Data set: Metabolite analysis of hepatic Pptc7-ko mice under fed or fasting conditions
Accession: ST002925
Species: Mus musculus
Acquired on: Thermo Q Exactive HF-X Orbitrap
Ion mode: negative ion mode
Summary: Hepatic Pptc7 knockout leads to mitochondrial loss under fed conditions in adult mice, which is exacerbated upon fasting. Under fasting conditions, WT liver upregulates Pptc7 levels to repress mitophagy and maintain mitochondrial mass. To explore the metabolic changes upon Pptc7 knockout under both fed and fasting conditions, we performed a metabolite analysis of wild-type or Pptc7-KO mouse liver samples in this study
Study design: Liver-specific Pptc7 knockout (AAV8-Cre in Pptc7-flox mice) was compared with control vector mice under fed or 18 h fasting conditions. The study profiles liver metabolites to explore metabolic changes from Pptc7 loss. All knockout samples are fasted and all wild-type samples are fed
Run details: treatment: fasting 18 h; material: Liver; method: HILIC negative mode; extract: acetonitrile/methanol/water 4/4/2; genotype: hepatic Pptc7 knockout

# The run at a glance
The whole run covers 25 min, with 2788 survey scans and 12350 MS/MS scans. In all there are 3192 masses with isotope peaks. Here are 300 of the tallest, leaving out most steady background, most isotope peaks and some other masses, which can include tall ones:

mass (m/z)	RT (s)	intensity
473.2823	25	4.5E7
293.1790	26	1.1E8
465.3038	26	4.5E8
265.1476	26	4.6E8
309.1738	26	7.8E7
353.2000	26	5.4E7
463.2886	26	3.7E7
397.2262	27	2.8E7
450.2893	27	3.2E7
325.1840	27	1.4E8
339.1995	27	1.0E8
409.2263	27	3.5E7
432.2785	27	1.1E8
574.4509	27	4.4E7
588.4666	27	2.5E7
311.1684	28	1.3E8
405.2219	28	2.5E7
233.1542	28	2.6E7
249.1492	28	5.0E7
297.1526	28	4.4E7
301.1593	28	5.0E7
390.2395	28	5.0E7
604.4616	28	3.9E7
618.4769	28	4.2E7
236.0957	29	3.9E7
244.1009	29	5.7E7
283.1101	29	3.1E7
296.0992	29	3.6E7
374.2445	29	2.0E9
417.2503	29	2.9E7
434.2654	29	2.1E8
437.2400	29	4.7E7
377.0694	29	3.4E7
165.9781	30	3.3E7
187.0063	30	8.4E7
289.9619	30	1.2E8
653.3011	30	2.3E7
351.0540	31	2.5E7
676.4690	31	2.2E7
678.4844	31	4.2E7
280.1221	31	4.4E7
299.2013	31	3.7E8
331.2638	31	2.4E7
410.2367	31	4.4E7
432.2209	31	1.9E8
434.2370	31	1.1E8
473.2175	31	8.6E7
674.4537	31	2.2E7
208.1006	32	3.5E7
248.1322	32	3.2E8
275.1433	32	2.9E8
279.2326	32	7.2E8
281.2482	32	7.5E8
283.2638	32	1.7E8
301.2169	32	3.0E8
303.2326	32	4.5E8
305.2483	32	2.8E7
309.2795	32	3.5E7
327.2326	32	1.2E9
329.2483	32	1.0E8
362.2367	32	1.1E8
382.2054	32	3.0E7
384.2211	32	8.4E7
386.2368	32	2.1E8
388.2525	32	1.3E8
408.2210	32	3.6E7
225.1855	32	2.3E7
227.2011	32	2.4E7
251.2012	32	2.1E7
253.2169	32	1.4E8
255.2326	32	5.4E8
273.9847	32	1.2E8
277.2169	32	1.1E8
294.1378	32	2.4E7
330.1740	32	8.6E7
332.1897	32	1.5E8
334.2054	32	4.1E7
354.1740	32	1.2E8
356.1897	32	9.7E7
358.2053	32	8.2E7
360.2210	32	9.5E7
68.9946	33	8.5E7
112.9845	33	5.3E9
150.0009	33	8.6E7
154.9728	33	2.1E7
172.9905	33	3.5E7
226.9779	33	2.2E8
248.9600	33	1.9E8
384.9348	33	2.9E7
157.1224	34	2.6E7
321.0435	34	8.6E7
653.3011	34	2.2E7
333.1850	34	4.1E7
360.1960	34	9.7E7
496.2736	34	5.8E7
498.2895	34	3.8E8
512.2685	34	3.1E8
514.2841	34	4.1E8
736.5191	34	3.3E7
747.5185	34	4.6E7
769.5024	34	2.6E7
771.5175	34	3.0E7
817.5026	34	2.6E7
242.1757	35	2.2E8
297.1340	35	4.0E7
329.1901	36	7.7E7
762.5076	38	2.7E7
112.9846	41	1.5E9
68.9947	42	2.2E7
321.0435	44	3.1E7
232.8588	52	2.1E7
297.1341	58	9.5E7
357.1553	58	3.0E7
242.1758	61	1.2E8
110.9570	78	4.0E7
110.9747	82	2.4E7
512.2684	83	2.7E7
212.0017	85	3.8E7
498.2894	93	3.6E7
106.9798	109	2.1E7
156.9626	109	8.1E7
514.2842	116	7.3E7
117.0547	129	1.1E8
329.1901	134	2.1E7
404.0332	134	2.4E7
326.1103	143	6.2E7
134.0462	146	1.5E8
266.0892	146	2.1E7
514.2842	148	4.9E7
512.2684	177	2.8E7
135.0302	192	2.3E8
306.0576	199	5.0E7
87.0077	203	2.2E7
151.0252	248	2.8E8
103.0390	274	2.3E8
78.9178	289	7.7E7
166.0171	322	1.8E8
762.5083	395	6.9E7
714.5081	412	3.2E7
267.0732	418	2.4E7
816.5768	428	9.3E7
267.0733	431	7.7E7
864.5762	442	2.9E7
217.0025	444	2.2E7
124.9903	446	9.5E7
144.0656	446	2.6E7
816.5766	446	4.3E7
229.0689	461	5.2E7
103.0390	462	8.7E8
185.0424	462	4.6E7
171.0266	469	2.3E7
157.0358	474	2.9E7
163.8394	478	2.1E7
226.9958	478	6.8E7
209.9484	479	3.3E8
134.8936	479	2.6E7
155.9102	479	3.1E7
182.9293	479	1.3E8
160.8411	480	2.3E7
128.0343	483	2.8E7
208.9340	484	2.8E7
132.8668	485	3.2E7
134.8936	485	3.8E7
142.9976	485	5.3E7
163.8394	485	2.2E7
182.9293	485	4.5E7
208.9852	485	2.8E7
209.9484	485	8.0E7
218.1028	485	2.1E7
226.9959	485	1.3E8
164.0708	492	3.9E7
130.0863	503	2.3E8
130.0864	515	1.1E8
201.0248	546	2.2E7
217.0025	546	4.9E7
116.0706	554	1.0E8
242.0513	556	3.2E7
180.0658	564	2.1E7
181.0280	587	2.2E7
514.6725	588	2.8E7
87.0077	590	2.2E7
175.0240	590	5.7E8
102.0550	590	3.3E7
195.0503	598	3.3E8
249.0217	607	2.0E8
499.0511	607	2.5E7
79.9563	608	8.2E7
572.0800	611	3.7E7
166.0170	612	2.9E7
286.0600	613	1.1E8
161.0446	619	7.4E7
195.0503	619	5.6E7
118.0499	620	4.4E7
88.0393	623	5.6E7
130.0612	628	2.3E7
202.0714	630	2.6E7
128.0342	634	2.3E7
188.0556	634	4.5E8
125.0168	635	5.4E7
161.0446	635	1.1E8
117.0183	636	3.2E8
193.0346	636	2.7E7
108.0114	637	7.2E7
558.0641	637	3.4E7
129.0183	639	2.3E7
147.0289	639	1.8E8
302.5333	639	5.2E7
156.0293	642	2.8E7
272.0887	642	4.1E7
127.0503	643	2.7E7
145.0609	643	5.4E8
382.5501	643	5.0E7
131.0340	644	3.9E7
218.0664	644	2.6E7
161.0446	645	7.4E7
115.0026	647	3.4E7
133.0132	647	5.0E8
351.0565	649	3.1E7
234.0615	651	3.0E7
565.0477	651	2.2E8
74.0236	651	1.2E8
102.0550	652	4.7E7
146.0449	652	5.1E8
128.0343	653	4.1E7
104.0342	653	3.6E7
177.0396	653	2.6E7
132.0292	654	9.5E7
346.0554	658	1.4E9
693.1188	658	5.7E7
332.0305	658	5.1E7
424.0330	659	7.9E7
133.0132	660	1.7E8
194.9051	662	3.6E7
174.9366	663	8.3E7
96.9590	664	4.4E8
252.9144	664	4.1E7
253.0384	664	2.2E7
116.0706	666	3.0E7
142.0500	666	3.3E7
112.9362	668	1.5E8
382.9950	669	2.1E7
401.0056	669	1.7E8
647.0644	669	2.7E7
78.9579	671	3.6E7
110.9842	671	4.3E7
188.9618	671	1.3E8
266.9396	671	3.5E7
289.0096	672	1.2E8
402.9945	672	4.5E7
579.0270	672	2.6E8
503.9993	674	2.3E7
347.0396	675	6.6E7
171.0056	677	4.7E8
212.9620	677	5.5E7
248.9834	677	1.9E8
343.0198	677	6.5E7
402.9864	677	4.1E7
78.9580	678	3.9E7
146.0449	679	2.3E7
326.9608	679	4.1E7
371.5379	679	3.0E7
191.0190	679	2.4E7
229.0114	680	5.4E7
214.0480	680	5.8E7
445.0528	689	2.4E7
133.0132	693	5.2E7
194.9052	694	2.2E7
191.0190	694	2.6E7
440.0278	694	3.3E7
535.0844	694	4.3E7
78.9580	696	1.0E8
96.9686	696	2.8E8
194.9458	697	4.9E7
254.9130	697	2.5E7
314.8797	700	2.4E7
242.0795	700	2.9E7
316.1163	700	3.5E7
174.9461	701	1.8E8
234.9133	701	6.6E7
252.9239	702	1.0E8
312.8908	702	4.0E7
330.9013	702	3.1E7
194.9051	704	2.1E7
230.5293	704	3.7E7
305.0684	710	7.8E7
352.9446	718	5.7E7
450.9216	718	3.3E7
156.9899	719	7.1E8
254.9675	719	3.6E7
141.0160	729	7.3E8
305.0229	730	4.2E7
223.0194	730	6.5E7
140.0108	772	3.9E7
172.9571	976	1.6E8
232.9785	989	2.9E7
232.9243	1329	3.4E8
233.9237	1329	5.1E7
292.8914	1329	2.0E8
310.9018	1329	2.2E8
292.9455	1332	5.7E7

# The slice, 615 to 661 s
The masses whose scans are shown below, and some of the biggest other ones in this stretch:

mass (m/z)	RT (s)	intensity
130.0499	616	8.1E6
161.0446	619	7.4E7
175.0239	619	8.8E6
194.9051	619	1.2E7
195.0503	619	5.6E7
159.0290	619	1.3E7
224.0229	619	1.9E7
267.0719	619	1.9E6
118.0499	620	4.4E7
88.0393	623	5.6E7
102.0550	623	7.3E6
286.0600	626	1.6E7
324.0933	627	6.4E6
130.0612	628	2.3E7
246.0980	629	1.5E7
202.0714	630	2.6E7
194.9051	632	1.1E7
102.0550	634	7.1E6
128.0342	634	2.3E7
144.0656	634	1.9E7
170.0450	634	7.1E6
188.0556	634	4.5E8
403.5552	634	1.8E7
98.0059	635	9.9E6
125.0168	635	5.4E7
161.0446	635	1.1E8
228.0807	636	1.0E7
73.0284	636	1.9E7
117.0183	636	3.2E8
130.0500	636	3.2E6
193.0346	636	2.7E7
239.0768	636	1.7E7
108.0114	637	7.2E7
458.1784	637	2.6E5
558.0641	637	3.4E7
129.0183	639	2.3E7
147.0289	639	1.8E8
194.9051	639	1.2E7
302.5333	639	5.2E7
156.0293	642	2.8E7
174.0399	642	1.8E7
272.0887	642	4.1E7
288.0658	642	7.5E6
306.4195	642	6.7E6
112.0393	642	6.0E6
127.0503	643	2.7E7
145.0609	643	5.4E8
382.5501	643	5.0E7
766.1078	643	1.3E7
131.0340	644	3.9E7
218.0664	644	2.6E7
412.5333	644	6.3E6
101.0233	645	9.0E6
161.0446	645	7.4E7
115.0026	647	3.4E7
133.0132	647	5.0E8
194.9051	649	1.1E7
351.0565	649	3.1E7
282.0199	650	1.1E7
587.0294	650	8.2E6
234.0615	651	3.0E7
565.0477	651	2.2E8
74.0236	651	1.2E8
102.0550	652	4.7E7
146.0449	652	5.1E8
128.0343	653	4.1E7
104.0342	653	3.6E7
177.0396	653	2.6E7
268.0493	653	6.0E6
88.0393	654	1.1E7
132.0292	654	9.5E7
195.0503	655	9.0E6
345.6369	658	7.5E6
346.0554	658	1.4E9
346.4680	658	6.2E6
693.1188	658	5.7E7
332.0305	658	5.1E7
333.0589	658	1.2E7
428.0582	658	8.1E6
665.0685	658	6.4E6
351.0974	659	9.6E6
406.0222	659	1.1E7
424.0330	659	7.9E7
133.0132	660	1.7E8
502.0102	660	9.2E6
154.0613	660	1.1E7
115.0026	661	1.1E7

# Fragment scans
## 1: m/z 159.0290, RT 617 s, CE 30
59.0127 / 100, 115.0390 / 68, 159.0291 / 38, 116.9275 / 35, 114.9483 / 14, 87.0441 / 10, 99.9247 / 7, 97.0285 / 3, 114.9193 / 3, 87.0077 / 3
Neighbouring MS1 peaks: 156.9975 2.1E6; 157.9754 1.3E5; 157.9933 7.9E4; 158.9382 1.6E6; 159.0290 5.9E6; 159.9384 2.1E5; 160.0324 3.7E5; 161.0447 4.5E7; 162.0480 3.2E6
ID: Neutral formula C6H8O5 ([M-H]-); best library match 2-oxoadipate, SMILES O=C(O)CCCC(=O)C(=O)O.
Annotated peaks: m/z 159.0291 C6H7O5- precursor; m/z 115.0390 C5H7O3- loss of CO2; m/z 97.0285 C5H5O2- loss of CH2O3; m/z 87.0441 C4H7O2- (piece *CCCC(=O)O); m/z 87.0077 C3H3O3- loss of C3H4O2; m/z 59.0127 C2H3O2- acetate or sugar cross-ring ion

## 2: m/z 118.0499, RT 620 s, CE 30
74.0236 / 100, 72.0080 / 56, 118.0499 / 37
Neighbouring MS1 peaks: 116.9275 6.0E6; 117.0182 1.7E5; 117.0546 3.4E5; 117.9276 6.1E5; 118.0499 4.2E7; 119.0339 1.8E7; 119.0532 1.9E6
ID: threonine, CC(O)C(N)C(=O)O; C4H9NO3, [M-H]-. No standard was run. Likely class: Carboxylic acids and derivatives.
Ranked candidates for C4H9NO3 [M-H]-: 0.93 threonine, CC(O)C(N)C(=O)O; 0.07 not listed
Annotated peaks: m/z 118.0499 C4H8NO3- precursor; m/z 74.0236 C2H4NO2- glycinate; m/z 72.0080 C2H2NO2- loss of C2H6O

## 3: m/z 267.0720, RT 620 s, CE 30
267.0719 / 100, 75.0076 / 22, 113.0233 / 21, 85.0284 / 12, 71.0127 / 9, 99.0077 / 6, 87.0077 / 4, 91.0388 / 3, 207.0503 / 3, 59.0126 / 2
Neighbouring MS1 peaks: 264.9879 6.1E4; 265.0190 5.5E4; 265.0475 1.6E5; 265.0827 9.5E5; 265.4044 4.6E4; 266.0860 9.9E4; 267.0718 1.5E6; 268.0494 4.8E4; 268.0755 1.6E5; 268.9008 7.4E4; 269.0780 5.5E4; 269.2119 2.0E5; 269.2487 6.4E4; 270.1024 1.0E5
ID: Composition C9H15O9-; not identified further.
Annotated peaks: m/z 267.0719 C9H15O9- precursor; m/z 207.0503 C7H11O7- loss of C2H4O2; m/z 113.0233 C5H5O3-; m/z 99.0077 C4H3O3-; m/z 91.0388 C3H7O3-; m/z 87.0077 C3H3O3-; m/z 85.0284 C4H5O2-; m/z 75.0076 C2H3O3-; m/z 71.0127 C3H3O2-; m/z 59.0126 C2H3O2-

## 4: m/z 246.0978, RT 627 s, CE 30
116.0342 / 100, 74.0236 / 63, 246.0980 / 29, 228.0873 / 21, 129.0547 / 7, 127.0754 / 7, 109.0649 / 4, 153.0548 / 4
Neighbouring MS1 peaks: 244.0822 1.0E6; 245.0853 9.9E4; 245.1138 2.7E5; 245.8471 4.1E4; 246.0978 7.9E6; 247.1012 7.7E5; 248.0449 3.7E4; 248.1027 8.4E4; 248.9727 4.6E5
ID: Likely formula C10H17NO6 ([M-H]-, ion C10H16NO6-).
Ranked candidates for C10H17NO6 [M-H]-: 0.21 O=C(O)CCCCC(O)CC(=O)NCC(=O)O (in silico); 0.79 not listed
Annotated peaks: m/z 246.0980 C10H16NO6- precursor; m/z 228.0873 C10H14NO5- loss of H2O; m/z 129.0547 C6H9O3-; m/z 127.0754 C7H11O2-; m/z 116.0342 C4H6NO3-; m/z 109.0649 C7H9O-; m/z 74.0236 C2H4NO2-

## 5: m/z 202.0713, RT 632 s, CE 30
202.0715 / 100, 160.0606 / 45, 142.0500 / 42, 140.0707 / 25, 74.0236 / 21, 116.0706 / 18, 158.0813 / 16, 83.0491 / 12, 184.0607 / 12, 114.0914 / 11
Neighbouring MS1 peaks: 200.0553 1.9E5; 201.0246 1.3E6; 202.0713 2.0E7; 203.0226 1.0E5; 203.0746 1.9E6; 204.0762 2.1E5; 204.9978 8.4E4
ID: Composition C8H12NO5-; not identified further. Likely class: Carboxylic acids and derivatives.
Annotated peaks: m/z 202.0715 C8H12NO5- precursor; m/z 184.0607 C8H10NO4- loss of H2O; m/z 160.0606 C6H10NO4- loss of C2H2O; m/z 158.0813 C7H12NO3- loss of CO2; m/z 142.0500 C6H8NO3- loss of C2H4O2; m/z 140.0707 C7H10NO2- loss of CH2O3; m/z 116.0706 C5H10NO2- loss of C3H2O3; m/z 114.0914 C6H12NO- loss of C2O4; m/z 83.0491 C5H7O-; m/z 74.0236 C2H4NO2-

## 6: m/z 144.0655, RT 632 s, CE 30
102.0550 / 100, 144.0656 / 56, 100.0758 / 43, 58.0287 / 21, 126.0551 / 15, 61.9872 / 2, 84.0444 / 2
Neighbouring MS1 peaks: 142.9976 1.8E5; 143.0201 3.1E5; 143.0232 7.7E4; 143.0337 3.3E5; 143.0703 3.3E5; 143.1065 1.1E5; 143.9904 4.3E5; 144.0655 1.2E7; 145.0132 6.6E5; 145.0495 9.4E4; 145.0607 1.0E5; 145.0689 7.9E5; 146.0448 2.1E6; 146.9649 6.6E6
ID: Putatively 4-acetamidobutanoate (C6H11NO3, [M-H]-): CC(=O)NCCCC(=O)O. Compound class: Carboxylic acids and derivatives.
Annotated peaks: m/z 144.0656 C6H10NO3- precursor; m/z 126.0551 C6H8NO2- loss of H2O; m/z 102.0550 C4H8NO2- loss of C2H2O; m/z 100.0758 C5H10NO- loss of CO2; m/z 84.0444 C4H6NO- (piece *CCNC(C)=O); m/z 58.0287 C2H4NO- loss of C4H6O2

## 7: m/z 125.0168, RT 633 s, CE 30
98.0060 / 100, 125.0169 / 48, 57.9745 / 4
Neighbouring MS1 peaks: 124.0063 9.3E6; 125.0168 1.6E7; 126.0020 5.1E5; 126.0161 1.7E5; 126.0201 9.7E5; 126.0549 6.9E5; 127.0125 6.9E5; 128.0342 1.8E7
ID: Likely formula C5H6N2S ([M-H]-, ion C5H5N2S-).
Ranked candidates for C5H6N2S [M-H]-: 0.07 2-isothiocyanato-2-methylpropanenitrile, CC(C)(C#N)N=C=S; 0.04 CCC(C#N)SC#N (in silico); 0.89 not listed
Annotated peaks: m/z 125.0169 C5H5N2S- precursor; m/z 98.0060 C4H4NS- loss of HCN; m/z 57.9745 CNS- loss of C4H5N

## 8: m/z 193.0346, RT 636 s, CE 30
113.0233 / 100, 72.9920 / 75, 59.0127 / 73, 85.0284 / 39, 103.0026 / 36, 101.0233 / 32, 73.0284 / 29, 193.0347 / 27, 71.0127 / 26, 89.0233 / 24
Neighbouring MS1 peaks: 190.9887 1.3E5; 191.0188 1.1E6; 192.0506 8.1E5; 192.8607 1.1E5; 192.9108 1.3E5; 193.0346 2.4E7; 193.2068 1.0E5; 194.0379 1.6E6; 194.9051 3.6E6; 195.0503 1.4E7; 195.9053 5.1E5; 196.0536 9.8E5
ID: Composition C6H9O7-; not identified further. Likely class: Organooxygen compounds.
Annotated peaks: m/z 193.0347 C6H9O7- precursor; m/z 113.0233 C5H5O3- loss of CH4O4; m/z 103.0026 C3H3O4- loss of C3H6O3; m/z 101.0233 C4H5O3- loss of C2H4O4; m/z 89.0233 C3H5O3-; m/z 85.0284 C4H5O2-; m/z 73.0284 C3H5O2-; m/z 72.9920 C2HO3-; m/z 71.0127 C3H3O2-; m/z 59.0127 C2H3O2-

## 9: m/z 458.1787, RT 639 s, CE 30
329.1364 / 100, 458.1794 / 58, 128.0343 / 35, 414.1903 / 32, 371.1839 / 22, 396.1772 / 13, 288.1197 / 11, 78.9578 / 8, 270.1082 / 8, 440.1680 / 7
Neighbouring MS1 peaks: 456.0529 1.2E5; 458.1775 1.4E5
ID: Composition C20H24N7O6-; not identified further. Likely class: Carboxylic acids and derivatives.
Annotated peaks: m/z 458.1794 C20H24N7O6- precursor; m/z 440.1680 C20H22N7O5- loss of H2O; m/z 396.1772 C19H22N7O3- loss of CH2O3; m/z 128.0343 C5H6NO3-

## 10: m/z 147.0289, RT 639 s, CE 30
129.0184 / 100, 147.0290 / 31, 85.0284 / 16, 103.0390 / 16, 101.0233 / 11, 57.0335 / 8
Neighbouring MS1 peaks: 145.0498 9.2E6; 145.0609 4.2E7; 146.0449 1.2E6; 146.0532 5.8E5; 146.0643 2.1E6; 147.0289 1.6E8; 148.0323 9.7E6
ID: Composition C5H7O5-; not identified further. Likely class: Hydroxy acids and derivatives.
Annotated peaks: m/z 147.0290 C5H7O5- precursor; m/z 129.0184 C5H5O4- loss of H2O; m/z 103.0390 C4H7O3- loss of CO2; m/z 101.0233 C4H5O3- loss of CH2O2; m/z 85.0284 C4H5O2- loss of CH2O3; m/z 57.0335 C3H5O- loss of C2H2O4

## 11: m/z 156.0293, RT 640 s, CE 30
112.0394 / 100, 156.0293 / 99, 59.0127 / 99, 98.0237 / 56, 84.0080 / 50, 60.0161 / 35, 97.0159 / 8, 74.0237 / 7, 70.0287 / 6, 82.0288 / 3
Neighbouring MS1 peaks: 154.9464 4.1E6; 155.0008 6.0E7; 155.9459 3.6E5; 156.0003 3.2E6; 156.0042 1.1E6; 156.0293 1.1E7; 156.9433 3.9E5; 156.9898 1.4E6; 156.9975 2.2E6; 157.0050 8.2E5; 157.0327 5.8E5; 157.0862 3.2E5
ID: Ion formula probably C6H6NO4-.
Annotated peaks: m/z 156.0293 C6H6NO4- precursor; m/z 112.0394 C5H6NO2- loss of CO2; m/z 98.0237 C4H4NO2- loss of C2H2O2; m/z 84.0080 C3H2NO2- loss of C3H4O2; m/z 74.0237 C2H4NO2- loss of C4H2O2; m/z 70.0287 C3H4NO- loss of C3H2O3; m/z 59.0127 C2H3O2- loss of C4H3NO2

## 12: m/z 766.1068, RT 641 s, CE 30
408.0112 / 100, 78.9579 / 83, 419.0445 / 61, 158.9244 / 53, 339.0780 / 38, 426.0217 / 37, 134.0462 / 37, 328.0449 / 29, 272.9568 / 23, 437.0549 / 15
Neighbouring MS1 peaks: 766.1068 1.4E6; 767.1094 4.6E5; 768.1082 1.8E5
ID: Formula C21H36N7O16P3S, ion [M-H]-. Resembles Coenzyme a (C(=O)(NCCC(=O)NCCS)C(O)C(C)(C)COP(=O)(O)OP(=O)(O)OCC1OC(n2cnc3c(N)ncnc32)C(O)C1OP(=O)(O)O) but not peak for peak; possibly an isomer.
Annotated peaks: m/z 134.0462 C5H4N5-

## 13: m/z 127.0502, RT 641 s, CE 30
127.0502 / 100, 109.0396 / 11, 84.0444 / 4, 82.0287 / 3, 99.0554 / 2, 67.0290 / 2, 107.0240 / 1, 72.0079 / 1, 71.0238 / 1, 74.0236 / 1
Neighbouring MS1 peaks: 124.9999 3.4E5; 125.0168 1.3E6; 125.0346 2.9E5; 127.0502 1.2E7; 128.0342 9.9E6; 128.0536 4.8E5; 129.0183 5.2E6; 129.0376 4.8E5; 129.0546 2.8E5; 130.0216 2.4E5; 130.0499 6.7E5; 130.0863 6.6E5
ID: Composition C5H7N2O2-; not identified further.
Annotated peaks: m/z 127.0502 C5H7N2O2- precursor; m/z 109.0396 C5H5N2O- loss of H2O; m/z 99.0554 C4H7N2O- loss of CO; m/z 84.0444 C4H6NO- loss of HNCO; m/z 82.0287 C4H4NO- loss of CH3NO; m/z 74.0236 C2H4NO2- loss of C3H3N; m/z 72.0079 C2H2NO2- loss of C3H5N; m/z 71.0238 C2H3N2O- loss of C3H4O; m/z 67.0290 C3H3N2- loss of C2H4O2

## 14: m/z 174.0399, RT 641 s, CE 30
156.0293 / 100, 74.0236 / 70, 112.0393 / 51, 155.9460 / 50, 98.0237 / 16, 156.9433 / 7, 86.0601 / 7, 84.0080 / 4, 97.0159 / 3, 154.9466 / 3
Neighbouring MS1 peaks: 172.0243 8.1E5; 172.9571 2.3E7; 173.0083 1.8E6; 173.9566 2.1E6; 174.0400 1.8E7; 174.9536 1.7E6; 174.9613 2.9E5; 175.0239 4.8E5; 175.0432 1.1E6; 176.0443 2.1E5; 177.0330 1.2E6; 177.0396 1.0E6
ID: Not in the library, but it fragments like 2-(3-carboxypropanoylamino)-3-methylpentanoic acid (CCC(C)C(N=C(O)CCC(=O)O)C(=O)O) offset by -56.0626 = -C4H8. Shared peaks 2, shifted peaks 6. Formula C6H9NO5, [M-H]-. The link is tentative.
Annotated peaks: m/z 156.0293 C6H6NO4- loss of H2O; m/z 112.0393 C5H6NO2- loss of CH2O3; m/z 98.0237 C4H4NO2- loss of C2H4O3; m/z 86.0601 C4H8NO- loss of C2O4; m/z 84.0080 C3H2NO2- loss of C3H6O3; m/z 74.0236 C2H4NO2-

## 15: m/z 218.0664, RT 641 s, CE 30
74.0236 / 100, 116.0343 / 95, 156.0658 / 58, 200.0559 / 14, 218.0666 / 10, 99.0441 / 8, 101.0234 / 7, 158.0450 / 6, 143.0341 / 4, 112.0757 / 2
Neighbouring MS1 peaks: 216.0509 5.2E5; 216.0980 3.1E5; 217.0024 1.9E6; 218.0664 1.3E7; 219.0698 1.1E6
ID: Likely formula C8H13NO6 ([M-H]-, ion C8H12NO6-). Likely class: Carboxylic acids and derivatives.
Ranked candidates for C8H13NO6 [M-H]-: 0.28 CC(O)(CC(=O)O)CC(=O)NCC(=O)O; 0.72 not listed
Annotated peaks: m/z 218.0666 C8H12NO6- precursor; m/z 200.0559 C8H10NO5- loss of H2O; m/z 158.0450 C6H8NO4- loss of C2H4O2; m/z 156.0658 C7H10NO3- loss of CH2O3; m/z 116.0343 C4H6NO3-; m/z 101.0234 C4H5O3-; m/z 99.0441 C5H7O2-; m/z 74.0236 C2H4NO2-

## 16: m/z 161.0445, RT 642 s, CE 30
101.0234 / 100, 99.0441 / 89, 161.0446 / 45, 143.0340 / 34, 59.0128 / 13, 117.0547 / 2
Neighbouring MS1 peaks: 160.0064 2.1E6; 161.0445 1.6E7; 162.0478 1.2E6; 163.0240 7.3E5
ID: Composition C6H9O5-; not identified further.
Annotated peaks: m/z 161.0446 C6H9O5- precursor; m/z 143.0340 C6H7O4- loss of H2O; m/z 101.0234 C4H5O3- loss of C2H4O2; m/z 99.0441 C5H7O2- loss of CH2O3; m/z 59.0128 C2H3O2-

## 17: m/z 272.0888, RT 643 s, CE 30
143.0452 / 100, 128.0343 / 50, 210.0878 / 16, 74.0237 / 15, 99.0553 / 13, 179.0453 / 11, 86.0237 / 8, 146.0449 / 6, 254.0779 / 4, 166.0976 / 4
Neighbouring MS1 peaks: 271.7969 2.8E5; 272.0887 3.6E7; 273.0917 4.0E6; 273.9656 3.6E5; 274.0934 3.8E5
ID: Composition C10H14N3O6-; not identified further. Likely class: Carboxylic acids and derivatives.
Annotated peaks: m/z 254.0779 C10H12N3O5- loss of H2O; m/z 210.0878 C9H12N3O3- loss of CH2O3; m/z 179.0453 C8H7N2O3- loss of C2H7NO3; m/z 146.0449 C5H8NO4-; m/z 143.0452 C5H7N2O3-; m/z 128.0343 C5H6NO3-; m/z 99.0553 C4H7N2O-; m/z 86.0237 C3H4NO2-; m/z 74.0237 C2H4NO2-

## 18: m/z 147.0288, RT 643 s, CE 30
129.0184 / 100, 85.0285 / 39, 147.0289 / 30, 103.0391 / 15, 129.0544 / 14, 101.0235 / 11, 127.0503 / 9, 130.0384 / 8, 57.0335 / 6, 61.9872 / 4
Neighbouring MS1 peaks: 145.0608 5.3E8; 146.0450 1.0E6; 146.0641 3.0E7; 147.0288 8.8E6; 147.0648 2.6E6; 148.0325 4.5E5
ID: Composition C5H7O5-; not identified further. Likely class: Hydroxy acids and derivatives.
Annotated peaks: m/z 147.0289 C5H7O5- precursor; m/z 129.0184 C5H5O4- loss of H2O; m/z 103.0391 C4H7O3- loss of CO2; m/z 101.0235 C4H5O3- loss of CH2O2; m/z 85.0285 C4H5O2- loss of CH2O3; m/z 57.0335 C3H5O- loss of C2H2O4

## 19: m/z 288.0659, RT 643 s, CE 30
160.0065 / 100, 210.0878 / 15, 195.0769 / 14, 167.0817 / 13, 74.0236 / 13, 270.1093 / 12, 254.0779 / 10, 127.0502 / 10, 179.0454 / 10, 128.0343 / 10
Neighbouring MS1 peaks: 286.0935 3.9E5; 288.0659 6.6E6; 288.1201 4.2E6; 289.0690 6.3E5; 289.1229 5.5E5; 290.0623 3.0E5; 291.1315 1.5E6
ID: Likely formula C10H15N3O5S ([M-H]-, ion C10H14N3O5S-). Likely class: Carboxylic acids and derivatives.
Ranked candidates for C10H15N3O5S [M-H]-: 0.12 O=C(O)CNC(=O)C(CS)NC(=O)C1CCC(=O)N1 (in silico); 0.05 O=C(O)CNC(=O)C(CS)NC1=NC(C(=O)O)CC1; 0.05 NC(CCC1=NC(C(=O)NCC(=O)O)CS1)C(=O)O; 0.04 NC1CCC(=O)NC(C(=O)NCC(=O)O)CSC1=O; 0.03 O=C(O)CNC(=O)C1CSC2(CCC(C(=O)O)N2)N1; 0.71 not listed
Annotated peaks: m/z 254.0779 C10H12N3O5- loss of H2S; m/z 210.0878 C9H12N3O3- loss of CH2O2S; m/z 195.0769 C9H11N2O3- loss of CH3NO2S; m/z 179.0454 C8H7N2O3-; m/z 167.0817 C8H11N2O2-; m/z 160.0065 C5H6NO3S-; m/z 128.0343 C5H6NO3-; m/z 127.0502 C5H7N2O2-; m/z 74.0236 C2H4NO2-

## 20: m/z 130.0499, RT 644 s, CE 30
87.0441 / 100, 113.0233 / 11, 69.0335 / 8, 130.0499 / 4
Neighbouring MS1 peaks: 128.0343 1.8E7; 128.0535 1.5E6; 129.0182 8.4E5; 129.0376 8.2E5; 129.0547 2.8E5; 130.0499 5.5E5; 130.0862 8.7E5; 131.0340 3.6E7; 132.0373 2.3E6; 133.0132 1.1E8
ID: Ion formula probably C5H8NO3-. This ion alone may not settle the call. The spectrum may be mixed.
Annotated peaks: m/z 130.0499 C5H8NO3- precursor; m/z 113.0233 C5H5O3- loss of NH3; m/z 87.0441 C4H7O2- loss of HNCO; m/z 69.0335 C4H5O- loss of CH3NO2

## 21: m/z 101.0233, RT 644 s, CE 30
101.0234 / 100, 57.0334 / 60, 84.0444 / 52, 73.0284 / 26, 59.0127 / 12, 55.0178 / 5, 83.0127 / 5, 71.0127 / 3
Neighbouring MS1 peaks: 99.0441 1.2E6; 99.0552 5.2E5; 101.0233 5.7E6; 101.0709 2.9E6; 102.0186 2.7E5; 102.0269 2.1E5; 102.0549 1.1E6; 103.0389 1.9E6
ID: Elutes with scan 16, whose fragments include this mass, so it may be a piece formed before the scan. Without that clue: Composition C4H5O3-; not identified further.
Annotated peaks: m/z 101.0234 C4H5O3- precursor; m/z 83.0127 C4H3O2- loss of H2O; m/z 73.0284 C3H5O2- loss of CO; m/z 71.0127 C3H3O2- loss of CH2O; m/z 59.0127 C2H3O2- loss of C2H2O; m/z 57.0334 C3H5O- loss of CO2; m/z 55.0178 C3H3O- loss of CH2O2

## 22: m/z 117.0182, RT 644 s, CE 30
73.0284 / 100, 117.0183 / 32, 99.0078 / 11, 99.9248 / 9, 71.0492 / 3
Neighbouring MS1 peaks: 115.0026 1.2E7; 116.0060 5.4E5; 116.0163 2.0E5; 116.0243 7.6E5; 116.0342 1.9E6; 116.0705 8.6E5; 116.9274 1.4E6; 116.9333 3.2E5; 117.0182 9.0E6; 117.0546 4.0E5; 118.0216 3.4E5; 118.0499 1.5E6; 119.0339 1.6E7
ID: Composition C4H5O4-; not identified further.
Annotated peaks: m/z 117.0183 C4H5O4- precursor; m/z 99.0078 C4H3O3- loss of H2O; m/z 73.0284 C3H5O2- loss of CO2

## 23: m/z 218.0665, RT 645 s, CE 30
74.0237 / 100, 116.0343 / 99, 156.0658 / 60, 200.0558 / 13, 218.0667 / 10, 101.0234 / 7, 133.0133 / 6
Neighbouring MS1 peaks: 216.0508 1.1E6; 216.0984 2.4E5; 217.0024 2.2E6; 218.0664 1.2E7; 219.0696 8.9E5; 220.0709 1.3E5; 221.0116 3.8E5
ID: Likely formula C8H13NO6 ([M-H]-, ion C8H12NO6-). Likely class: Carboxylic acids and derivatives.
Ranked candidates for C8H13NO6 [M-H]-: 0.28 CC(O)(CC(=O)O)CC(=O)NCC(=O)O; 0.72 not listed
Annotated peaks: m/z 218.0667 C8H12NO6- precursor; m/z 200.0558 C8H10NO5- loss of H2O; m/z 156.0658 C7H10NO3- loss of CH2O3; m/z 133.0133 C4H5O5- loss of C4H7NO; m/z 116.0343 C4H6NO3-; m/z 101.0234 C4H5O3-; m/z 74.0237 C2H4NO2-

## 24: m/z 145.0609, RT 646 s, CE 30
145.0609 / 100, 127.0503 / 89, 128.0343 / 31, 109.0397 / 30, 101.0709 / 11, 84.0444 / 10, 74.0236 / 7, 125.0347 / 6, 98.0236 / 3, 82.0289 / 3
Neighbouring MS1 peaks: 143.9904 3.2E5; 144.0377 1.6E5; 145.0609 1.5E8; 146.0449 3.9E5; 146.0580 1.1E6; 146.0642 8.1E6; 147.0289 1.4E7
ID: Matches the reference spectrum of Glutamine. Formula C5H10N2O3, ion [M-H]-, structure NC(=O)CCC(N)C(=O)O. The spectrum does not separate it from Ala-gly (CC(N)C(=O)NCC(=O)O).
Annotated peaks: m/z 145.0609 C5H9N2O3- precursor; m/z 128.0343 C5H6NO3- loss of NH3; m/z 127.0503 C5H7N2O2- loss of H2O; m/z 109.0397 C5H5N2O- loss of 2 H2O; m/z 101.0709 C4H9N2O- loss of CO2; m/z 98.0236 C4H4NO2- loss of CH5NO; m/z 84.0444 C4H6NO- loss of CH3NO2; m/z 74.0236 C2H4NO2- loss of C3H5NO

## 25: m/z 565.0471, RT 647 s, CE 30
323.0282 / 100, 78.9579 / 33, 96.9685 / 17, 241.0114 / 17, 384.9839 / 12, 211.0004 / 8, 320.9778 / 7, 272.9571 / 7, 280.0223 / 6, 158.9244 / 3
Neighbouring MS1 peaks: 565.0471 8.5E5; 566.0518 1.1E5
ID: Level 2: Uridine diphosphate glucose | C15H24N2O17P2 | [M-H]- | O=c1ccn(C2OC(COP(=O)(O)OP(=O)(O)OC3OC(CO)C(O)C(O)C3O)C(O)C2O)c(=O)[nH]1 Regioisomers cannot be ruled out by MS2.
Annotated peaks: m/z 211.0004 C5H8O7P-; m/z 96.9685 H2O4P-; m/z 78.9579 O3P-

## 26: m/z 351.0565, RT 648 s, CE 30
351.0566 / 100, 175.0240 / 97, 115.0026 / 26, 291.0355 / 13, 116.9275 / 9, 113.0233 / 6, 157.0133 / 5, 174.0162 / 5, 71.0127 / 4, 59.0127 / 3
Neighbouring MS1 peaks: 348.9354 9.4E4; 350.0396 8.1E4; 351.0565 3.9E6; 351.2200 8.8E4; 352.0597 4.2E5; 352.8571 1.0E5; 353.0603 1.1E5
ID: Composition C12H15O12-; not identified further. Likely class: Dihydrofurans.
Annotated peaks: m/z 351.0566 C12H15O12- precursor; m/z 291.0355 C10H11O10- loss of C2H4O2; m/z 175.0240 C6H7O6-; m/z 157.0133 C6H5O5-; m/z 115.0026 C4H3O4-; m/z 113.0233 C5H5O3-; m/z 71.0127 C3H3O2-

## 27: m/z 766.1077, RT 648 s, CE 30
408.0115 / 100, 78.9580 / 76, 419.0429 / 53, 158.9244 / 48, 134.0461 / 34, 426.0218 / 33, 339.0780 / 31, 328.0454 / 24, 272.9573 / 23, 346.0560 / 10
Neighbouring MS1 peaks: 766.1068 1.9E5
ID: Formula C21H36N7O16P3S, ion [M-H]-. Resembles Coenzyme a (CC(C)(COP(=O)(O)OP(=O)(O)OCC1OC(n2cnc3c(N)ncnc32)C(O)C1OP(=O)(O)O)C(O)C(=O)NCCC(=O)NCCS) but not peak for peak; possibly an isomer.
Annotated peaks: m/z 134.0461 C5H4N5-; m/z 78.9580 O3P-

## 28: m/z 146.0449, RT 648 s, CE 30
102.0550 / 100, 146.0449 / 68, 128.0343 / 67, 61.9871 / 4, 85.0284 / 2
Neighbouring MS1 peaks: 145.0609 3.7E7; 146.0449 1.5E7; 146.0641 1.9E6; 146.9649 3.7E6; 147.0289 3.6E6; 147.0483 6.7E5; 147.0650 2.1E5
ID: Composition C5H8NO4-; not identified further. Likely class: Carboxylic acids and derivatives.
Annotated peaks: m/z 146.0449 C5H8NO4- precursor; m/z 128.0343 C5H6NO3- loss of H2O; m/z 102.0550 C4H8NO2- loss of CO2

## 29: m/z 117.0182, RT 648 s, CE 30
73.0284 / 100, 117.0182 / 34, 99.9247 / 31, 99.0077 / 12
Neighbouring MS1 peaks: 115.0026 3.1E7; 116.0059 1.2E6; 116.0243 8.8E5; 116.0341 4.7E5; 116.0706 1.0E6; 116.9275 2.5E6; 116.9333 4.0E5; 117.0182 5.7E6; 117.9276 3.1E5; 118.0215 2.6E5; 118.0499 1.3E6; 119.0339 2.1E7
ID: Composition C4H5O4-; not identified further.
Annotated peaks: m/z 117.0182 C4H5O4- precursor; m/z 99.0077 C4H3O3- loss of H2O; m/z 73.0284 C3H5O2- loss of CO2

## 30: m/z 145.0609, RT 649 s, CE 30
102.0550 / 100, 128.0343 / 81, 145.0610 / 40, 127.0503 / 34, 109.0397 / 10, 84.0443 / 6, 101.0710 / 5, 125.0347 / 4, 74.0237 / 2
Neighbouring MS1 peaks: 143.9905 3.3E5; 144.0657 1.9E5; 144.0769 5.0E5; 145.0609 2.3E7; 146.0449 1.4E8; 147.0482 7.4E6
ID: Glutamine, NC(=O)CCC(N)C(=O)O; C5H10N2O3, [M-H]-. No standard was run.
Ranked candidates for C5H10N2O3 [M-H]-: 0.91 Glutamine, NC(=O)CCC(N)C(=O)O; 0.09 not listed
Annotated peaks: m/z 145.0610 C5H9N2O3- precursor; m/z 128.0343 C5H6NO3- loss of NH3; m/z 127.0503 C5H7N2O2- loss of H2O; m/z 109.0397 C5H5N2O- loss of 2 H2O; m/z 102.0550 C4H8NO2- loss of HNCO; m/z 101.0710 C4H9N2O- loss of CO2; m/z 84.0443 C4H6NO- loss of CH3NO2

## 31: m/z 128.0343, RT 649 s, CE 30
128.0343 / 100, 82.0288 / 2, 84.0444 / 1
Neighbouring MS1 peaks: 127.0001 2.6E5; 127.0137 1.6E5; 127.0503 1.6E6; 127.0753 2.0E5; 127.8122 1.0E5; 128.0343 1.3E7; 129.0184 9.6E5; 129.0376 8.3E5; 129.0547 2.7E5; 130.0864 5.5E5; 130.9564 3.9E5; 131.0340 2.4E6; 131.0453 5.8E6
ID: Comes out with scan 28, which has this ion among its fragments, so it may be a piece formed before the scan. Without that clue: Composition C5H6NO3-; not identified further. Likely class: Carboxylic acids and derivatives.
Annotated peaks: m/z 128.0343 C5H6NO3- precursor; m/z 84.0444 C4H6NO- loss of CO2; m/z 82.0288 C4H4NO- loss of CH2O2

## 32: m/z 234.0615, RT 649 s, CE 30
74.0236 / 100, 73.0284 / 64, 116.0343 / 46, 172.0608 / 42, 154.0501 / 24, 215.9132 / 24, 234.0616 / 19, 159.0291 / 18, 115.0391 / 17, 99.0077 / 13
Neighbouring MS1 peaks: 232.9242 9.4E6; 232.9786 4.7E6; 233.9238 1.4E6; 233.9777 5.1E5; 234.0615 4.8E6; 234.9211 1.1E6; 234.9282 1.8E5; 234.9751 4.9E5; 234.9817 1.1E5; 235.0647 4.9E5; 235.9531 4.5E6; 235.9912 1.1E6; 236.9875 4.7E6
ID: Composition C8H12NO7-; not identified further. Likely class: Carboxylic acids and derivatives.
Annotated peaks: m/z 234.0616 C8H12NO7- precursor; m/z 172.0608 C7H10NO4- loss of CH2O3; m/z 159.0291 C6H7O5- loss of C2H5NO2; m/z 154.0501 C7H8NO3- loss of CH4O4; m/z 116.0343 C4H6NO3-; m/z 115.0391 C5H7O3-; m/z 99.0077 C4H3O3-; m/z 74.0236 C2H4NO2-; m/z 73.0284 C3H5O2-

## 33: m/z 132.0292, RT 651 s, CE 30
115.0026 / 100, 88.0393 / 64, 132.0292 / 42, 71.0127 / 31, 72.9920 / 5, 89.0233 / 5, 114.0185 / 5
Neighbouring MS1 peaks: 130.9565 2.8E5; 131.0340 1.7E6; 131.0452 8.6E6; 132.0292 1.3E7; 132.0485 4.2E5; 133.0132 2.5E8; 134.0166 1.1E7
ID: Aspartic acid, NC(CC(=O)O)C(=O)O; C4H7NO4, [M-H]-. No standard was run. Likely class: Carboxylic acids and derivatives.
Ranked candidates for C4H7NO4 [M-H]-: 0.95 Aspartic acid, NC(CC(=O)O)C(=O)O; 0.05 not listed
Annotated peaks: m/z 132.0292 C4H6NO4- precursor; m/z 115.0026 C4H3O4- loss of NH3; m/z 114.0185 C4H4NO3- loss of H2O; m/z 89.0233 C3H5O3- loss of HNCO; m/z 88.0393 C3H6NO2- loss of CO2; m/z 72.9920 C2HO3- loss of C2H5NO; m/z 71.0127 C3H3O2- loss of CH3NO2

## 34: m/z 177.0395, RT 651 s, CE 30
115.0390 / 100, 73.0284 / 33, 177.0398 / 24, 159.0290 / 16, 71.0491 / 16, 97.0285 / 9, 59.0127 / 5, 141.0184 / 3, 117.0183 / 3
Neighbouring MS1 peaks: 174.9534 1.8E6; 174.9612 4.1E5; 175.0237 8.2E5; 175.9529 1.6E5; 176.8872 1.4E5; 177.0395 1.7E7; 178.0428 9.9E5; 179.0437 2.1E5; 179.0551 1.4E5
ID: Composition C6H9O6-; not identified further.
Annotated peaks: m/z 177.0398 C6H9O6- precursor; m/z 159.0290 C6H7O5- loss of H2O; m/z 115.0390 C5H7O3- loss of CH2O3; m/z 97.0285 C5H5O2- loss of CH4O4; m/z 73.0284 C3H5O2-; m/z 71.0491 C4H7O-; m/z 59.0127 C2H3O2-

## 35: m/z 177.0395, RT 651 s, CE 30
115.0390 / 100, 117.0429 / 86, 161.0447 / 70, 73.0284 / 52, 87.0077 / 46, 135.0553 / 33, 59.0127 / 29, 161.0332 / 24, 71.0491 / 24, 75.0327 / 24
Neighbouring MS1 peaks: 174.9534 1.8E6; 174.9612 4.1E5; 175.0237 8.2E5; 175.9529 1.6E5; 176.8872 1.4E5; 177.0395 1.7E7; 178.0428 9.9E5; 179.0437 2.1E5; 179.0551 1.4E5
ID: Composition C6H9O6-; not identified further.
Annotated peaks: m/z 115.0390 C5H7O3- loss of CH2O3; m/z 87.0077 C3H3O3- loss of C3H6O3; m/z 73.0284 C3H5O2-; m/z 71.0491 C4H7O-; m/z 59.0127 C2H3O2-

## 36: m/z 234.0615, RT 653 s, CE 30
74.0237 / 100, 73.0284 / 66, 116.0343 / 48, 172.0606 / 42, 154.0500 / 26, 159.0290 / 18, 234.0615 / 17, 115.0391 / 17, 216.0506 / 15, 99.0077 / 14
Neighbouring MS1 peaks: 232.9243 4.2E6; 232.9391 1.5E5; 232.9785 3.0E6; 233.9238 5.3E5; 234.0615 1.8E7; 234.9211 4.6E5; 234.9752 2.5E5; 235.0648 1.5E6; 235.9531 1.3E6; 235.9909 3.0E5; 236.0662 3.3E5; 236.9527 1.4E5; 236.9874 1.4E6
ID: Likely formula C8H13NO7 ([M-H]-, ion C8H12NO7-). Likely class: Carboxylic acids and derivatives.
Ranked candidates for C8H13NO7 [M-H]-: 0.07 O=C(O)CNC(=O)CC(O)(CO)CC(=O)O (in silico); 0.05 O=C(O)CNC(=O)CC(O)C(O)CC(=O)O (in silico); 0.88 not listed
Annotated peaks: m/z 234.0615 C8H12NO7- precursor; m/z 216.0506 C8H10NO6- loss of H2O; m/z 172.0606 C7H10NO4- loss of CH2O3; m/z 159.0290 C6H7O5- loss of C2H5NO2; m/z 154.0500 C7H8NO3- loss of CH4O4; m/z 116.0343 C4H6NO3-; m/z 115.0391 C5H7O3-; m/z 99.0077 C4H3O3-; m/z 74.0237 C2H4NO2-; m/z 73.0284 C3H5O2-

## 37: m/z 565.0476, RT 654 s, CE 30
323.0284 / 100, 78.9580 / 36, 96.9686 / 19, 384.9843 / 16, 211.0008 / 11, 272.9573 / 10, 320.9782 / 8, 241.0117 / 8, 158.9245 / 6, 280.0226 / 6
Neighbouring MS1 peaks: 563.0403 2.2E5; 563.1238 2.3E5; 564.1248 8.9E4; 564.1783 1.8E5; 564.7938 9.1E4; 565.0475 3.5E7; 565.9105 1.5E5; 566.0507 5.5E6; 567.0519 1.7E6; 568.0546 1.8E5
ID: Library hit: Uridine diphosphate glucose; C15H24N2O17P2; [M-H]-; O=c1ccn(C2OC(COP(=O)(O)OP(=O)(O)OC3OC(CO)C(O)C(O)C3O)C(O)C2O)c(=O)[nH]1. Stereochemistry is not determined. (Nucleosides, nucleotides, and analogues / Pyrimidine nucleotides).
Annotated peaks: m/z 384.9843 C14H11O9P2-; m/z 211.0008 C5H8O7P-; m/z 96.9686 H2O4P-; m/z 78.9580 O3P-

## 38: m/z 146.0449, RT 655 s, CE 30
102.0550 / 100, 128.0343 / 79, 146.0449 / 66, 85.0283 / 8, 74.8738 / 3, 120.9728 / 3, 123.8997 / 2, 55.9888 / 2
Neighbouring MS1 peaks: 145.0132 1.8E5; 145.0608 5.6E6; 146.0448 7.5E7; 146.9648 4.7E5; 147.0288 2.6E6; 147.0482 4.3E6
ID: glutamic acid, NC(CCC(=O)O)C(=O)O; C5H9NO4, [M-H]-. No standard was run.
Ranked candidates for C5H9NO4 [M-H]-: 0.95 glutamic acid, NC(CCC(=O)O)C(=O)O; 0.05 not listed
Annotated peaks: m/z 146.0449 C5H8NO4- precursor; m/z 128.0343 C5H6NO3- loss of H2O; m/z 102.0550 C4H8NO2- loss of CO2; m/z 85.0283 C4H5O2- loss of CH3NO2

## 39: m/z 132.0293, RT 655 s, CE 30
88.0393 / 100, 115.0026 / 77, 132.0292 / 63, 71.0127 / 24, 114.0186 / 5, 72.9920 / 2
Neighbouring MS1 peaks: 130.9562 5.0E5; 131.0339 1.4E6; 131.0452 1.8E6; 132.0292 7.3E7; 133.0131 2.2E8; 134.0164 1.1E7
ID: Aspartic acid, NC(CC(=O)O)C(=O)O; C4H7NO4, [M-H]-. No standard was run. Likely class: Carboxylic acids and derivatives.
Ranked candidates for C4H7NO4 [M-H]-: 0.94 Aspartic acid, NC(CC(=O)O)C(=O)O; 0.06 not listed
Annotated peaks: m/z 132.0292 C4H6NO4- precursor; m/z 115.0026 C4H3O4- loss of NH3; m/z 114.0186 C4H4NO3- loss of H2O; m/z 88.0393 C3H6NO2- loss of CO2; m/z 71.0127 C3H3O2- loss of CH3NO2

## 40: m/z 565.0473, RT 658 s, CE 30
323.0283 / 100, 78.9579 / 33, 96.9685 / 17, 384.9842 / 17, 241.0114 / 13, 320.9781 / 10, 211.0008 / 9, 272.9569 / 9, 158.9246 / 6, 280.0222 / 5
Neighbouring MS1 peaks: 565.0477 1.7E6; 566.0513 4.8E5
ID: Neutral formula C15H24N2O17P2 ([M-H]-); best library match Uridine diphosphate glucose, SMILES O=c1ccn(C2OC(COP(=O)(O)OP(=O)(O)OC3OC(CO)C(O)C(O)C3O)C(O)C2O)c(=O)[nH]1. Stereochemistry is not determined. (Nucleosides, nucleotides, and analogues > Pyrimidine nucleotides).
Annotated peaks: m/z 384.9842 C14H11O9P2-; m/z 96.9685 H2O4P-; m/z 78.9579 O3P-

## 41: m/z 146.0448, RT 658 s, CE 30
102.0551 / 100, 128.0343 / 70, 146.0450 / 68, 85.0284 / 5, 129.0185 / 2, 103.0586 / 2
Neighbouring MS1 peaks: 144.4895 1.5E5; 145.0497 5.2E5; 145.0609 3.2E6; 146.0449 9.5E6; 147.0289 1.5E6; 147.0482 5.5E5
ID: glutamic acid, NC(CCC(=O)O)C(=O)O; C5H9NO4, [M-H]-. No standard was run. Likely class: Carboxylic acids and derivatives.
Ranked candidates for C5H9NO4 [M-H]-: 0.95 glutamic acid, NC(CCC(=O)O)C(=O)O; 0.05 not listed
Annotated peaks: m/z 146.0450 C5H8NO4- precursor; m/z 128.0343 C5H6NO3- loss of H2O; m/z 102.0551 C4H8NO2- loss of CO2; m/z 85.0284 C4H5O2- loss of CH3NO2

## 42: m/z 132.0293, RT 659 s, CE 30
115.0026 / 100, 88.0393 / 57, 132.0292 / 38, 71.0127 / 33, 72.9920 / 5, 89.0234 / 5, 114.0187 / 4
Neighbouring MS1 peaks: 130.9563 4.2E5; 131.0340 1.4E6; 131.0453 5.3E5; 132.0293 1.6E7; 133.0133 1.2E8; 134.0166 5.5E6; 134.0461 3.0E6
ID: Aspartic acid, NC(CC(=O)O)C(=O)O; C4H7NO4, [M-H]-. No standard was run.
Ranked candidates for C4H7NO4 [M-H]-: 0.95 Aspartic acid, NC(CC(=O)O)C(=O)O; 0.05 not listed
Annotated peaks: m/z 132.0292 C4H6NO4- precursor; m/z 115.0026 C4H3O4- loss of NH3; m/z 89.0234 C3H5O3- loss of HNCO; m/z 88.0393 C3H6NO2- loss of CO2; m/z 72.9920 C2HO3- loss of C2H5NO; m/z 71.0127 C3H3O2- loss of CH3NO2

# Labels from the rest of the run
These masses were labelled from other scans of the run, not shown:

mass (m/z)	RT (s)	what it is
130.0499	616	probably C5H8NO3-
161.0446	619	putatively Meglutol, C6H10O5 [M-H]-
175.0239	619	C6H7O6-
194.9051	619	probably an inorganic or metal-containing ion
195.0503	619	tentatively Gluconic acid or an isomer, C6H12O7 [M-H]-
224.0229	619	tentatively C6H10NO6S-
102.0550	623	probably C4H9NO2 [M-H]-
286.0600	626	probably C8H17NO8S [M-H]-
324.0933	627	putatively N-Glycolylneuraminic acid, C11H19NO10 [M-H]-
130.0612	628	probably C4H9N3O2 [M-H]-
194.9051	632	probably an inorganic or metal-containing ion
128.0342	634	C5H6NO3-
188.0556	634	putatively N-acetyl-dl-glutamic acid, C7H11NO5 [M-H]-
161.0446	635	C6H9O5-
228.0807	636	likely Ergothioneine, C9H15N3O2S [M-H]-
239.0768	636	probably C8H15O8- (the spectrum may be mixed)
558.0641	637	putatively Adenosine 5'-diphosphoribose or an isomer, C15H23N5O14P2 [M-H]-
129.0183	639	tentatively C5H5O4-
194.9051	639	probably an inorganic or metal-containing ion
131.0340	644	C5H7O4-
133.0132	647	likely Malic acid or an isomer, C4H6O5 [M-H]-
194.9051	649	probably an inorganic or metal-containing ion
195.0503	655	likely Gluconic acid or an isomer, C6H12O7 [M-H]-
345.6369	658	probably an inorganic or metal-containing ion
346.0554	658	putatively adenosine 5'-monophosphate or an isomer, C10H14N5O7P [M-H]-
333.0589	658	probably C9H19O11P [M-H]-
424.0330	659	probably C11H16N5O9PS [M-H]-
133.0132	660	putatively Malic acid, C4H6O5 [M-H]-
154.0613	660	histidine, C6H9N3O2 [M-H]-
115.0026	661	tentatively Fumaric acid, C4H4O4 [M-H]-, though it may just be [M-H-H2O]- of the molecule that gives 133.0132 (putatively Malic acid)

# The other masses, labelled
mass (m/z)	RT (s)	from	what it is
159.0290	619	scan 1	putatively 2-oxoadipate, C6H8O5 [M-H]-
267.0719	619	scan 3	C9H15O9-
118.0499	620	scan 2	threonine, C4H9NO3 [M-H]-
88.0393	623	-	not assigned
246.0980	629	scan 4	probably C10H17NO6 [M-H]-
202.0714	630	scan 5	C8H12NO5-
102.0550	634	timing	probably an in-source fragment of the molecule that gives 144.0656 (putatively 4-acetamidobutanoate)
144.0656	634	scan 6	putatively 4-acetamidobutanoate, C6H11NO3 [M-H]-
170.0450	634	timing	probably [M-H-H2O]- of the molecule that gives 188.0556 (putatively N-acetyl-dl-glutamic acid)
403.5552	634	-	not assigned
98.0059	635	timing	probably an in-source fragment of the molecule that gives 125.0168 (C5H6N2S)
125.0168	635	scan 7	probably C5H6N2S [M-H]-
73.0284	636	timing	probably an in-source fragment of the molecule that gives 117.0183 (C4H5O4-)
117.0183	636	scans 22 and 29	C4H5O4-
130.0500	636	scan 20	tentatively C5H8NO3- (the spectrum may be mixed)
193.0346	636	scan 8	C6H9O7-
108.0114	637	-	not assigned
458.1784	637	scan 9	C20H24N7O6-
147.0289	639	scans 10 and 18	C5H7O5-
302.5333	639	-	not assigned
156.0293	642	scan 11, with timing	probably [M-H-H2O]- of the molecule that gives 174.0399 (C6H9NO5)
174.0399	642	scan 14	probably C6H9NO5 [M-H]-
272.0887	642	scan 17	C10H14N3O6-
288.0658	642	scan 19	probably C10H15N3O5S [M-H]-
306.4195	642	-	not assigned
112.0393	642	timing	probably an in-source fragment of the molecule that gives 174.0399 (C6H9NO5)
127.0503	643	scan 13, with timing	probably [M-H-H2O]- of the molecule that gives 145.0609 (putatively Glutamine or an isomer)
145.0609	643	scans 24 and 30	putatively Glutamine or an isomer, C5H10N2O3 [M-H]-
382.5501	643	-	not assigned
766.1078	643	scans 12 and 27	tentatively Coenzyme a or an isomer, C21H36N7O16P3S [M-H]-
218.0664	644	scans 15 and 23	probably C8H13NO6 [M-H]-
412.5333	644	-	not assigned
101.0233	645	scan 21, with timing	C4H5O3-, probably an in-source fragment of the molecule that gives 161.0446 (C6H9O5-)
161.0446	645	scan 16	C6H9O5-
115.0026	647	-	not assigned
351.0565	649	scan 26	C12H15O12-
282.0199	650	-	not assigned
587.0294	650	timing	probably [M+Na-2H]- of the molecule that gives 565.0477 (putatively Uridine diphosphate glucose or an isomer)
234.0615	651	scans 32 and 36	probably C8H13NO7 [M-H]-
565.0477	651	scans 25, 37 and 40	putatively Uridine diphosphate glucose or an isomer, C15H24N2O17P2 [M-H]-
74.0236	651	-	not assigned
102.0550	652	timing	probably an in-source fragment of the molecule that gives 146.0449 (glutamic acid)
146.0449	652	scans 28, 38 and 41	glutamic acid, C5H9NO4 [M-H]-
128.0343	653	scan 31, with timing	C5H6NO3-, probably an in-source fragment of the molecule that gives 146.0449 (glutamic acid)
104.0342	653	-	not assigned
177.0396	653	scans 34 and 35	C6H9O6-
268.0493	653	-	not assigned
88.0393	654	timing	probably an in-source fragment of the molecule that gives 132.0292 (Aspartic acid)
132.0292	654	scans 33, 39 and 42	Aspartic acid, C4H7NO4 [M-H]-
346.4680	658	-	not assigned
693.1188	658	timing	probably [2M-H]- of the molecule that gives 346.0554 (putatively adenosine 5'-monophosphate or an isomer)
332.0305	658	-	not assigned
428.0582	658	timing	probably [M-H+CH3COONa]- of the molecule that gives 346.0554 (putatively adenosine 5'-monophosphate or an isomer)
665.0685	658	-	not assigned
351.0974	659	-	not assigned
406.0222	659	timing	probably [M-H-H2O]- of the molecule that gives 424.0330 (C11H16N5O9PS)
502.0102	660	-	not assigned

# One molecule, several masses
- At 634 s, 2 masses probably come from one molecule, putatively 4-acetamidobutanoate (C6H11NO3): 144.0656 [M-H]- and 102.0550 fragment.
- At 634 s, 2 masses probably come from one molecule, putatively N-acetyl-dl-glutamic acid (C7H11NO5): 188.0556 [M-H]- and 170.0450 [M-H-H2O]-.
- At 635 s, 2 masses probably come from one molecule, C5H6N2S: 125.0168 [M-H]- and 98.0059 fragment.
- At 642 s, 3 masses probably come from one molecule, C6H9NO5: 174.0399 [M-H]-, 156.0293 [M-H-H2O]- and 112.0393 fragment.
- At 643 s, 2 masses probably come from one molecule, putatively Glutamine or an isomer (C5H10N2O3): 145.0609 [M-H]- and 127.0503 [M-H-H2O]-.
- At 651 s, 2 masses probably come from one molecule, putatively Uridine diphosphate glucose or an isomer (C15H24N2O17P2): 565.0477 [M-H]- and 587.0294 [M+Na-2H]-.
- At 652 s, 3 masses probably come from one molecule, glutamic acid (C5H9NO4): 146.0449 [M-H]-, 102.0550 fragment and 128.0343 fragment.
- At 654 s, 2 masses probably come from one molecule, Aspartic acid (C4H7NO4): 132.0292 [M-H]- and 88.0393 fragment.
- At 658 s, 3 masses probably come from one molecule, putatively adenosine 5'-monophosphate or an isomer (C10H14N5O7P): 346.0554 [M-H]-, 428.0582 [M-H+CH3COONa]- and 693.1188 [2M-H]-.
- At 659 s, 2 masses probably come from one molecule, C11H16N5O9PS: 424.0330 [M-H]- and 406.0222 [M-H-H2O]-.